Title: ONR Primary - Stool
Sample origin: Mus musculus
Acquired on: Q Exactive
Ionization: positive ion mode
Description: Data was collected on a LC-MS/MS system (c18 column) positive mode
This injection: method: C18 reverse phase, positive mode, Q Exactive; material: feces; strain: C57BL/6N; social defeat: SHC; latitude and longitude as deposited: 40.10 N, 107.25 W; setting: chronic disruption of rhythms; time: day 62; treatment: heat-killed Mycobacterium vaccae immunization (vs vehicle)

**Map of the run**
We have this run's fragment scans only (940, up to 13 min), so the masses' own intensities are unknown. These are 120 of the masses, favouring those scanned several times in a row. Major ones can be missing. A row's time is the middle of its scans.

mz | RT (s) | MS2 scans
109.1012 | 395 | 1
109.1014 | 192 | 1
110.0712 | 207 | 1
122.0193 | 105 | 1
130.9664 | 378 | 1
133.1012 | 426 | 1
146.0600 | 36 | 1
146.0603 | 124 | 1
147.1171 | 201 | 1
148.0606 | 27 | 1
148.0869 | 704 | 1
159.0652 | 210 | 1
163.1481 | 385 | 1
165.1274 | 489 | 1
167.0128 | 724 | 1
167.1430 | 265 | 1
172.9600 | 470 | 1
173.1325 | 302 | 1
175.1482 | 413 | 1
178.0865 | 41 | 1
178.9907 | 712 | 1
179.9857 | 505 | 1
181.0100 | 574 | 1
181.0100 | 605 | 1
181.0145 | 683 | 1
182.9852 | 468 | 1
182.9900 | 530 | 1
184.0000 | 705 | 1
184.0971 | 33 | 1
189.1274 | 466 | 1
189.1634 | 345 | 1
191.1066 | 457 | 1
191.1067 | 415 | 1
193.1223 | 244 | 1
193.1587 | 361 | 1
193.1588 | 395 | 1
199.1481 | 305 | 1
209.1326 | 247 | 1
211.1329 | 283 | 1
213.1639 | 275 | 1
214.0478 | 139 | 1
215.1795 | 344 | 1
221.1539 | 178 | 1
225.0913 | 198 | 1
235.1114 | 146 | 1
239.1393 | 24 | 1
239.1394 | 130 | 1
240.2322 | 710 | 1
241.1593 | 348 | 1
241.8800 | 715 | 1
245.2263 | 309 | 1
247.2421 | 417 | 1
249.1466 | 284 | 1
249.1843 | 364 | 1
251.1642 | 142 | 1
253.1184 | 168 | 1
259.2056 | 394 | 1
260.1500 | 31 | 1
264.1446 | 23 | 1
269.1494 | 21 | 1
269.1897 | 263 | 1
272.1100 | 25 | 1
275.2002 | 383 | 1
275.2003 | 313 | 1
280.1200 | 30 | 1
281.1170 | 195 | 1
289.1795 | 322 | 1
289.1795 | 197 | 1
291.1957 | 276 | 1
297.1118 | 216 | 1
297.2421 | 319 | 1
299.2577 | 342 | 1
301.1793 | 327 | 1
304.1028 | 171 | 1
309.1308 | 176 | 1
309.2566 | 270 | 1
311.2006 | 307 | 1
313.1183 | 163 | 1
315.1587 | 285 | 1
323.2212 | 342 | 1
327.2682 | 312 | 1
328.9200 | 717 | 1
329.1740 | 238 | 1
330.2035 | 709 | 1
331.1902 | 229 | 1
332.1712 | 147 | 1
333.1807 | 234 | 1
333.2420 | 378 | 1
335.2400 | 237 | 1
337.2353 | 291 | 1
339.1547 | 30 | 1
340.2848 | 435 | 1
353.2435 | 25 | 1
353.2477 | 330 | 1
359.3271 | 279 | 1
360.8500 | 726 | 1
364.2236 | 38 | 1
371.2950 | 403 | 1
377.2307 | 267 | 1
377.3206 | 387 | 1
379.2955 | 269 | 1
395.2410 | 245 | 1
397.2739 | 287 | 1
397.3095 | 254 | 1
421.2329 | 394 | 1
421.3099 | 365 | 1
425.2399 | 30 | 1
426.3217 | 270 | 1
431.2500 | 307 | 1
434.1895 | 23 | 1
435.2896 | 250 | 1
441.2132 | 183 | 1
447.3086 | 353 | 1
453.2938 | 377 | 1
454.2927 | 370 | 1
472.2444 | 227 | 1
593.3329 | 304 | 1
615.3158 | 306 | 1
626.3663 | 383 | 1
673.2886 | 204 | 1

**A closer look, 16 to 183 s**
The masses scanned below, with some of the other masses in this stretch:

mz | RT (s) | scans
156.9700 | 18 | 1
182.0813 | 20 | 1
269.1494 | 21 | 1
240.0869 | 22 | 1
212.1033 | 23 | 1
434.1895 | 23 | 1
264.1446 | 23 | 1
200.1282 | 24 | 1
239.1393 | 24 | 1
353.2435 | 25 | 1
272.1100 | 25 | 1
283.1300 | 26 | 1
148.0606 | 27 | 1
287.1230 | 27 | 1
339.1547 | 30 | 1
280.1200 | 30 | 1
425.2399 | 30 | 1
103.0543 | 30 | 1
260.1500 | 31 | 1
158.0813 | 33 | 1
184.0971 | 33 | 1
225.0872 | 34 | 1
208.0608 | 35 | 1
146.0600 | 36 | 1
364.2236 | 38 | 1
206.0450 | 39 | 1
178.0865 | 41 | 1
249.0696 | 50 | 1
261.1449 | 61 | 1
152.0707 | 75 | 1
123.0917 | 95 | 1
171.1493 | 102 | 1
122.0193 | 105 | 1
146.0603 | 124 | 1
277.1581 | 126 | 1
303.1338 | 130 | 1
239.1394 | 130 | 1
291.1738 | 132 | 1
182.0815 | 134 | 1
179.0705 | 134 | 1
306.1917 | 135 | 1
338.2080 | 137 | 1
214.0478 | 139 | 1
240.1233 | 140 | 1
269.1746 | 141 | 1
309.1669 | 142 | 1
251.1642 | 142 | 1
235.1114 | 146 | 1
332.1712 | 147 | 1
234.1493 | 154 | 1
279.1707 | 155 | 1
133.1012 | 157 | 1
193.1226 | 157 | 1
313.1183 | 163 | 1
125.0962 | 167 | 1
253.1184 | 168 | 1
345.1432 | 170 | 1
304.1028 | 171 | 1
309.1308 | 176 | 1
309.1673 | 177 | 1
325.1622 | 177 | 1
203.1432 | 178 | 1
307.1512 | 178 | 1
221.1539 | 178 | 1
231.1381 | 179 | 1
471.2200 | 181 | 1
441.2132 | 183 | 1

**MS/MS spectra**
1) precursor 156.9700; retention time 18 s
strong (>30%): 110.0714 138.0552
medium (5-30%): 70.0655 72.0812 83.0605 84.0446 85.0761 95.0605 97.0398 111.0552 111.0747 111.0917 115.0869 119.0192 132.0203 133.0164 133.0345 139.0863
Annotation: Not annotated.

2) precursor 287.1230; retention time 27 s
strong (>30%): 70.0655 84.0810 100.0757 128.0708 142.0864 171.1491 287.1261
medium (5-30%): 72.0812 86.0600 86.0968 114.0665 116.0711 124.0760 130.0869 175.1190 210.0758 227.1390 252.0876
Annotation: Formula candidates: C12H19N2O6+ 0.84. Top candidate: [M+H]+ of C12H18N2O6. If C12H19N2O6+: fragment formulas: 252.0876 C12H14NO5+, 210.0758 C10H12NO4+, 171.1491 C9H19N2O+, 142.0864 C7H12NO2+, 130.0869 C6H12NO2+, 128.0708 C6H10NO2+, 124.0760 C7H10NO+, 116.0711 C5H10NO2+, 100.0757 C5H10NO+, 86.0968 C5H12N+, 86.0600 C4H8NO+, 84.0810 C5H10N+, 72.0812 C4H10N+, 70.0655 C4H8N+.

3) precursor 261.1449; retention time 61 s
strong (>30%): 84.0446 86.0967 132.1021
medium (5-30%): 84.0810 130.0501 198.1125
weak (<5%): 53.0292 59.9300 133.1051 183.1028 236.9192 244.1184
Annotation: Neutral formula C11H20N2O5 ([M+H]+); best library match gamma-Glutamylleucine, SMILES O=C(O)C(CC(C)C)N=C(O)CCC(N)C(=O)O. Stereochemistry is not determined.
Peaks: m/z 84.0446 C4H6NO+ | m/z 86.0967 C5H12N+ | m/z 130.0501 C5H8NO3+ | m/z 132.1021 C6H14NO2+ | m/z 198.1125 C10H16NO3+ | m/z 244.1184 C11H18NO5+

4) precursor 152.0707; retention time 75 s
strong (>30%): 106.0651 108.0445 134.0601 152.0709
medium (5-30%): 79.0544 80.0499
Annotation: The ion is C8H10NO2+.
Ranked candidates for C8H11NO3 [M+H-H2O]+: 40% 1-(2-hydroxyethyl)-5-(hydroxymethyl)pyrrole-2-carbaldehyde, O=Cc1ccc(CO)n1CCO | 60% other
Peaks: m/z 79.0544 C6H7+ | m/z 80.0499 C5H6N+ | m/z 106.0651 C7H8N+ | m/z 108.0445 C6H6NO+ | m/z 134.0601 C8H8NO+ | m/z 152.0709 precursor

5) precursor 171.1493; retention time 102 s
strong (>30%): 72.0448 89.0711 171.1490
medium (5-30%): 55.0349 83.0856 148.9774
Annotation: Ion C9H19N2O+, likely [M+H]+ of C9H18N2O; structure open.
Ranked candidates for C9H18N2O [M+H]+: 28% 3-Cyclohexyl-1,1-dimethylurea, CN(C)C(=O)NC1CCCCC1 | 72% other
Peaks: m/z 72.0448 C3H6NO+ | m/z 83.0856 C6H11+ | m/z 89.0711 C3H9N2O+ | m/z 171.1490 precursor

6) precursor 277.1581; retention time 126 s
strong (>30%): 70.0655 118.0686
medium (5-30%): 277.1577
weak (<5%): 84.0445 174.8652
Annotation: Tentative composition C12H25N2O3S+.
Ranked candidates for C12H24N2O3S [M+H]+: 10% CNC(CCSC)C(=O)NC(CC(C)C)C(=O)O (in silico) | 3% CCC(C)C(NC(=O)C(CCSC)NC)C(=O)O (in silico) | 87% other
Peaks: m/z 70.0655 C4H8N+ | m/z 84.0445 C4H6NO+ | m/z 118.0686 C5H12NS+ | m/z 277.1577 precursor

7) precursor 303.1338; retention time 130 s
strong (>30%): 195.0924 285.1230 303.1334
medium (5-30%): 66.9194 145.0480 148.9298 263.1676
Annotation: Tentative composition C16H19N2O4+.
Peaks: m/z 195.0924 C13H11N2+ | m/z 285.1230 C16H17N2O3+ | m/z 303.1334 precursor

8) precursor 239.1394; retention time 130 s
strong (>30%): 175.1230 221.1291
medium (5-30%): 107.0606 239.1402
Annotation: Ion C12H19N2O3+, likely [M+H]+ of C12H18N2O3; structure open.
Peaks: m/z 107.0606 C6H7N2+ | m/z 175.1230 C11H15N2+ | m/z 221.1291 C12H17N2O2+ | m/z 239.1402 precursor

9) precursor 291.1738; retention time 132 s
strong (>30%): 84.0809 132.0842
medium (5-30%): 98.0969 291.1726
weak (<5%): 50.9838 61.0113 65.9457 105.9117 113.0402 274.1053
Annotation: Ion C13H27N2O3S+, likely [M+H]+ of C13H26N2O3S; structure open.
Peaks: m/z 84.0809 C5H10N+ | m/z 98.0969 C6H12N+ | m/z 132.0842 C6H14NS+ | m/z 291.1726 precursor

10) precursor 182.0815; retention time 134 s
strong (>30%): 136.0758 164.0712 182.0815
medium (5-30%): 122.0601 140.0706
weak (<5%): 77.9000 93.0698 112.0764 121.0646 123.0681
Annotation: Ion C9H12NO3+, likely [M+H]+ of C9H11NO3; structure open.
Peaks: m/z 93.0698 C7H9+ | m/z 112.0764 C6H10NO+ | m/z 121.0646 C8H9O+ | m/z 122.0601 C7H8NO+ | m/z 123.0681 C7H9NO+• | m/z 136.0758 C8H10NO+ | m/z 140.0706 C7H10NO2+ | m/z 164.0712 C9H10NO2+ | m/z 182.0815 precursor

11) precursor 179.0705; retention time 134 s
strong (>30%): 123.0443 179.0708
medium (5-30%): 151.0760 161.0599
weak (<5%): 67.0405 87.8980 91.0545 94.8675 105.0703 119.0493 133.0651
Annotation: Ion C10H11O3+, likely [M+H]+ of C10H10O3; structure open.
Ranked candidates for C10H10O3 [M+H]+: 18% 5,6-dihydroxy-2-methyl-2,3-dihydroinden-1-one, CC1Cc2cc(O)c(O)cc2C1=O | 4% 3-(3,4-dihydroxyphenyl)-2-methylprop-2-enal, CC(C=O)=Cc1ccc(O)c(O)c1 | 3% 6,7-dihydroxy-3,4-dihydro-2H-naphthalen-1-one, O=C1CCCc2cc(O)c(O)cc21 | 75% other
Peaks: m/z 91.0545 C7H7+ | m/z 105.0703 C8H9+ | m/z 119.0493 C8H7O+ | m/z 123.0443 C7H7O2+ | m/z 133.0651 C9H9O+ | m/z 151.0760 C9H11O2+ | m/z 161.0599 C10H9O2+ | m/z 179.0708 precursor

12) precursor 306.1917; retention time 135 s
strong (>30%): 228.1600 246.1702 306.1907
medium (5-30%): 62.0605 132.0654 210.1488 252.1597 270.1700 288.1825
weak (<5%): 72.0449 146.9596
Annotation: Ion C14H28NO6+, likely [M+H]+ of C14H27NO6; structure open.
Peaks: m/z 62.0605 C2H8NO+ | m/z 72.0449 C3H6NO+ | m/z 132.0654 C5H10NO3+ | m/z 210.1488 C12H20NO2+ | m/z 228.1600 C12H22NO3+ | m/z 246.1702 C12H24NO4+ | m/z 252.1597 C14H22NO3+ | m/z 270.1700 C14H24NO4+ | m/z 306.1907 precursor

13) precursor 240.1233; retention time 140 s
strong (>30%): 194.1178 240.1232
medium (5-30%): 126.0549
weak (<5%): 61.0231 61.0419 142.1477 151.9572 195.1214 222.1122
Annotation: Ion C12H18NO4+, likely [M+H]+ of C12H17NO4; structure open.
Peaks: m/z 126.0549 C6H8NO2+ | m/z 194.1178 C11H16NO2+ | m/z 222.1122 C12H16NO3+ | m/z 240.1232 precursor

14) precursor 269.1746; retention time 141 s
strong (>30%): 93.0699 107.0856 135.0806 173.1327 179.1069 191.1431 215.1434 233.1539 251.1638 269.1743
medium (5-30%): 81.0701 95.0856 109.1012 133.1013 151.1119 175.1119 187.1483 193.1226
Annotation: Ion C15H25O4+, likely [M+H]+ of C15H24O4; structure open.
Ranked candidates for C15H24O4 [M+H]+: 10% Deoxydihydro-artemisinin, CC1CCC2C(C)C(O)OC3OC4(C)CCC1C32O4 | 3% CC1CCC2C(C)COC3OC4(C)CCC1C32OO4 | 87% other
Peaks: m/z 81.0701 C6H9+ | m/z 93.0699 C7H9+ | m/z 95.0856 C7H11+ | m/z 107.0856 C8H11+ | m/z 109.1012 C8H13+ | m/z 133.1013 C10H13+ | m/z 135.0806 C9H11O+ | m/z 151.1119 C10H15O+ | m/z 173.1327 C13H17+ | m/z 175.1119 C12H15O+ | m/z 179.1069 C11H15O2+ | m/z 187.1483 C14H19+ | m/z 191.1431 C13H19O+ | m/z 193.1226 C12H17O2+ | m/z 215.1434 C15H19O+ | m/z 233.1539 C15H21O2+ | m/z 251.1638 C15H23O3+ | m/z 269.1743 precursor

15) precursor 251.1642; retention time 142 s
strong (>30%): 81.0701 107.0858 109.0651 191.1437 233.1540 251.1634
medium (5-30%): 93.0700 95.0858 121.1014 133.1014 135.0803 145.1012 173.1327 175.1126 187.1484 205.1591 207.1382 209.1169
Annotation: Elutes with scan 14, and together they fit one molecule, C15H24O4, as [M+H]+ there and [M+H-H2O]+ here. So this ion is probably C15H23O3+.
Peaks: m/z 81.0701 C6H9+ | m/z 93.0700 C7H9+ | m/z 95.0858 C7H11+ | m/z 107.0858 C8H11+ | m/z 109.0651 C7H9O+ | m/z 121.1014 C9H13+ | m/z 133.1014 C10H13+ | m/z 135.0803 C9H11O+ | m/z 145.1012 C11H13+ | m/z 173.1327 C13H17+ | m/z 175.1126 C12H15O+ | m/z 187.1484 C14H19+ | m/z 191.1437 C13H19O+ | m/z 205.1591 C14H21O+ | m/z 207.1382 C13H19O2+ | m/z 209.1169 C12H17O3+ | m/z 233.1540 C15H21O2+ | m/z 251.1634 precursor

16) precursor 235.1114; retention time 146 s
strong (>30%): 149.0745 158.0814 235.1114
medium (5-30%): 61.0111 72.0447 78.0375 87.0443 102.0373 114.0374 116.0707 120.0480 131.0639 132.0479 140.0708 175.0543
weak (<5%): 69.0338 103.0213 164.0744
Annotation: Ion C9H19N2O3S+, likely [M+H]+ of C9H18N2O3S; structure open.
Ranked candidates for C9H18N2O3S [M+H]+: 13% CC(O)CC(=O)NCCC(=O)NCCS (in silico) | 87% other
Peaks: m/z 61.0111 C2H5S+ | m/z 69.0338 C4H5O+ | m/z 72.0447 C3H6NO+ | m/z 78.0375 C2H8NS+ | m/z 87.0443 C4H7O2+ | m/z 102.0373 C4H8NS+ | m/z 114.0374 C5H8NS+ | m/z 116.0707 C5H10NO2+ | m/z 120.0480 C4H10NOS+ | m/z 131.0639 C5H11N2S+ | m/z 132.0479 C5H10NOS+ | m/z 140.0708 C7H10NO2+ | m/z 149.0745 C5H13N2OS+ | m/z 158.0814 C7H12NO3+ | m/z 164.0744 C6H14NO2S+ | m/z 175.0543 C6H11N2O2S+ | m/z 235.1114 precursor

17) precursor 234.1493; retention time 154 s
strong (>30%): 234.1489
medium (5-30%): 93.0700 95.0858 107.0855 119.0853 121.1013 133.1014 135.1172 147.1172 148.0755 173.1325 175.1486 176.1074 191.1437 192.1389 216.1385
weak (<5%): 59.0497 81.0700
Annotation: Tentative composition C14H20NO2+.
Peaks: m/z 59.0497 C3H7O+ | m/z 81.0700 C6H9+ | m/z 93.0700 C7H9+ | m/z 95.0858 C7H11+ | m/z 107.0855 C8H11+ | m/z 119.0853 C9H11+ | m/z 121.1013 C9H13+ | m/z 133.1014 C10H13+ | m/z 135.1172 C10H15+ | m/z 147.1172 C11H15+ | m/z 148.0755 C9H10NO+ | m/z 173.1325 C13H17+ | m/z 175.1486 C13H19+ | m/z 176.1074 C11H14NO+ | m/z 191.1437 C13H19O+ | m/z 192.1389 C12H18NO+ | m/z 216.1385 C14H18NO+ | m/z 234.1489 precursor

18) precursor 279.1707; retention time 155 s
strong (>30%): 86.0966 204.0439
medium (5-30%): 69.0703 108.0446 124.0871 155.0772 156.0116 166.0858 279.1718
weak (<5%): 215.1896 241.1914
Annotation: Ion C15H23N2O3+, likely [M+H]+ of C15H22N2O3; structure open.
Ranked candidates for C15H22N2O3 [M+H]+: 16% H-Ile-Phe, CCC(C)C(N)C(=O)NC(Cc1ccccc1)C(=O)O | 12% H-Leu-Phe-OH, CC(C)CC(N)C(=O)NC(Cc1ccccc1)C(=O)O | 72% other
Peaks: m/z 69.0703 C5H9+ | m/z 86.0966 C5H12N+ | m/z 108.0446 C6H6NO+ | m/z 166.0858 C9H12NO2+ | m/z 279.1718 precursor

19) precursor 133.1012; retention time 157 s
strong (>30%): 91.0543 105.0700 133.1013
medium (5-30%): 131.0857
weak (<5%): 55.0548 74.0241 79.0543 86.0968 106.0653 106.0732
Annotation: The ion is C10H13+.
Peaks: m/z 91.0543 C7H7+ | m/z 105.0700 C8H9+ | m/z 133.1013 precursor

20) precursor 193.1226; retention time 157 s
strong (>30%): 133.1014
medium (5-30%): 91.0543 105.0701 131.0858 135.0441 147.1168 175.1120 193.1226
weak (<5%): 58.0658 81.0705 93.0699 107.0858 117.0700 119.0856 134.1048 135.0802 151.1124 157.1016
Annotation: The ion is C12H17O2+.
Peaks: m/z 91.0543 C7H7+ | m/z 105.0701 C8H9+ | m/z 131.0858 C10H11+ | m/z 133.1014 C10H13+ | m/z 135.0441 C8H7O2+ | m/z 147.1168 C11H15+ | m/z 175.1120 C12H15O+ | m/z 193.1226 precursor

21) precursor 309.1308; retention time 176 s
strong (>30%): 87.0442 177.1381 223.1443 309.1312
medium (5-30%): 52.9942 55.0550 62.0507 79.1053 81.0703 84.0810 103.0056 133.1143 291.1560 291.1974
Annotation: Tentative composition C12H25N2O3S2+. This scan alone may not settle the call.
Peaks: m/z 55.0550 C4H7+ | m/z 81.0703 C6H9+ | m/z 84.0810 C5H10N+ | m/z 87.0442 C4H7O2+ | m/z 177.1381 C11H17N2+ | m/z 223.1443 C12H19N2O2+ | m/z 309.1312 precursor

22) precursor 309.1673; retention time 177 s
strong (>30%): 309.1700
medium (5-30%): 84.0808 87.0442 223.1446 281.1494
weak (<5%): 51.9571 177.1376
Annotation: Small ions: 87.0442 C4H7O2+, 84.0808 C5H10N+. Commonly read as 84.0808 (lysine or pipecolate immonium), though other structures fit.

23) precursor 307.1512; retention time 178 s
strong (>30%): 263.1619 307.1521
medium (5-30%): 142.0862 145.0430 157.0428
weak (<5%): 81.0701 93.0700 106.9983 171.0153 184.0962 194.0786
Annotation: The ion is C15H24NaO5+. This scan alone may not settle the call.
Peaks: m/z 81.0701 C6H9+ | m/z 93.0700 C7H9+ | m/z 106.9983 C2H3O5+ | m/z 263.1619 C14H24NaO3+ | m/z 307.1521 precursor

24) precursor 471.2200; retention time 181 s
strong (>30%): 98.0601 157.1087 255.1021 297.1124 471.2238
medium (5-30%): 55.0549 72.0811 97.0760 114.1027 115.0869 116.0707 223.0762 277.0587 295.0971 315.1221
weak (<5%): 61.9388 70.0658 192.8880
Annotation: Small ions: 157.1087 C6H13N4O+, 116.0707 C5H10NO2+, 115.0869 C5H11N2O+, 114.1027 C5H12N3+, 98.0601 C5H8NO+, 97.0760 C5H9N2+, 72.0811 C4H10N+, 70.0658 C4H8N+, 55.0549 C4H7+. Formula candidates: C19H31N6O8+ 0.11.

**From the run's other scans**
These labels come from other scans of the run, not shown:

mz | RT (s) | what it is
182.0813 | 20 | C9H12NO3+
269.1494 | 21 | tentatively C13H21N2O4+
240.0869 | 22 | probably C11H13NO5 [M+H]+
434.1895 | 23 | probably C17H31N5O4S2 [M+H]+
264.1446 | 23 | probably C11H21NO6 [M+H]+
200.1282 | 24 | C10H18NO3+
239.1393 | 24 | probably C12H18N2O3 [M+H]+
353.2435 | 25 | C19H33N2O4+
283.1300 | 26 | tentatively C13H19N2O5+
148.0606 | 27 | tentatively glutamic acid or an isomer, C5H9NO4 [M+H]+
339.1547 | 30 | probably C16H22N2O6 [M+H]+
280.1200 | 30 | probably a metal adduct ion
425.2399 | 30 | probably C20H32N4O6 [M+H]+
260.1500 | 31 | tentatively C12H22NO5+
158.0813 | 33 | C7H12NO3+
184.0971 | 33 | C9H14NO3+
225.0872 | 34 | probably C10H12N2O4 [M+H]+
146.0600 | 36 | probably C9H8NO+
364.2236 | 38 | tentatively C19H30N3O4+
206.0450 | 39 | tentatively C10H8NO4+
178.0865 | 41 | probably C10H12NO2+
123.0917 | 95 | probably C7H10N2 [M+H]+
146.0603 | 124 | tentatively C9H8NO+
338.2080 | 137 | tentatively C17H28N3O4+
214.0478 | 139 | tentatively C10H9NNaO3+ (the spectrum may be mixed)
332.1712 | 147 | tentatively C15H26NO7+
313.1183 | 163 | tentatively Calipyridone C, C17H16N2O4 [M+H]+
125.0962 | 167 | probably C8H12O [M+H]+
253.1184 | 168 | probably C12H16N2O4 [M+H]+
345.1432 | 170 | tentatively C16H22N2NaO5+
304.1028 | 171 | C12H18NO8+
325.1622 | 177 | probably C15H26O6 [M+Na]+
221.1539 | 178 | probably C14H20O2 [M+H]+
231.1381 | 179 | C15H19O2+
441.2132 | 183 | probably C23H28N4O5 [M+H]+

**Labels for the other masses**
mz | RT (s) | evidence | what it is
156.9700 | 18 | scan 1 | unlabelled
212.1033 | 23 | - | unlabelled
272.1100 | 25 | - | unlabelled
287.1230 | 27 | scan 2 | unlabelled
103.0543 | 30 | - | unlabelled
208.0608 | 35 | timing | probably [M+H-NH3]+ of the molecule that gives 225.0872 (C10H12N2O4)
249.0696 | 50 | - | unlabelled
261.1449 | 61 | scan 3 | putatively gamma-Glutamylleucine or an isomer, C11H20N2O5 [M+H]+
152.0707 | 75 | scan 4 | C8H10NO2+
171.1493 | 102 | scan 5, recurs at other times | probably C9H18N2O [M+H]+ (perhaps background, or a peak's tail)
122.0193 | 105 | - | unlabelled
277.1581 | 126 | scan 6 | tentatively C12H25N2O3S+
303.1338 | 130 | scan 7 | tentatively C16H19N2O4+
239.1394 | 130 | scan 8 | probably C12H18N2O3 [M+H]+
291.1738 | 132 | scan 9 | probably C13H26N2O3S [M+H]+
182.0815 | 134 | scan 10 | probably C9H11NO3 [M+H]+
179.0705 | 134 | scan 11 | probably C10H10O3 [M+H]+
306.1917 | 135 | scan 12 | probably C14H27NO6 [M+H]+
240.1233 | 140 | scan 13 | probably C12H17NO4 [M+H]+
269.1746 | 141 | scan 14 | probably C15H24O4 [M+H]+
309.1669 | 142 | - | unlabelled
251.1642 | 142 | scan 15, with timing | probably [M+H-H2O]+ of the molecule that gives 269.1746 (C15H24O4)
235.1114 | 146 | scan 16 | probably C9H18N2O3S [M+H]+
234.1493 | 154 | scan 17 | tentatively C14H20NO2+
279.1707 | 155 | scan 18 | probably C15H22N2O3 [M+H]+
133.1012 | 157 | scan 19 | C10H13+
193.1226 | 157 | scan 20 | C12H17O2+
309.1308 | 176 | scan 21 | tentatively C12H25N2O3S2+
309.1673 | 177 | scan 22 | unlabelled
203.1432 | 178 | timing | probably [M+H-H2O]+ of the molecule that gives 221.1539 (C14H20O2)
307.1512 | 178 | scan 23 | probably C15H24NaO5+
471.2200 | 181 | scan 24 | unlabelled

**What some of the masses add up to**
- At 34 s, 2 masses probably come from one molecule, C10H12N2O4: 225.0872 [M+H]+ and 208.0608 [M+H-NH3]+.
- At 141 s, 2 masses probably come from one molecule, C15H24O4: 269.1746 [M+H]+ and 251.1642 [M+H-H2O]+.
- At 178 s, 2 masses probably come from one molecule, C14H20O2: 221.1539 [M+H]+ and 203.1432 [M+H-H2O]+.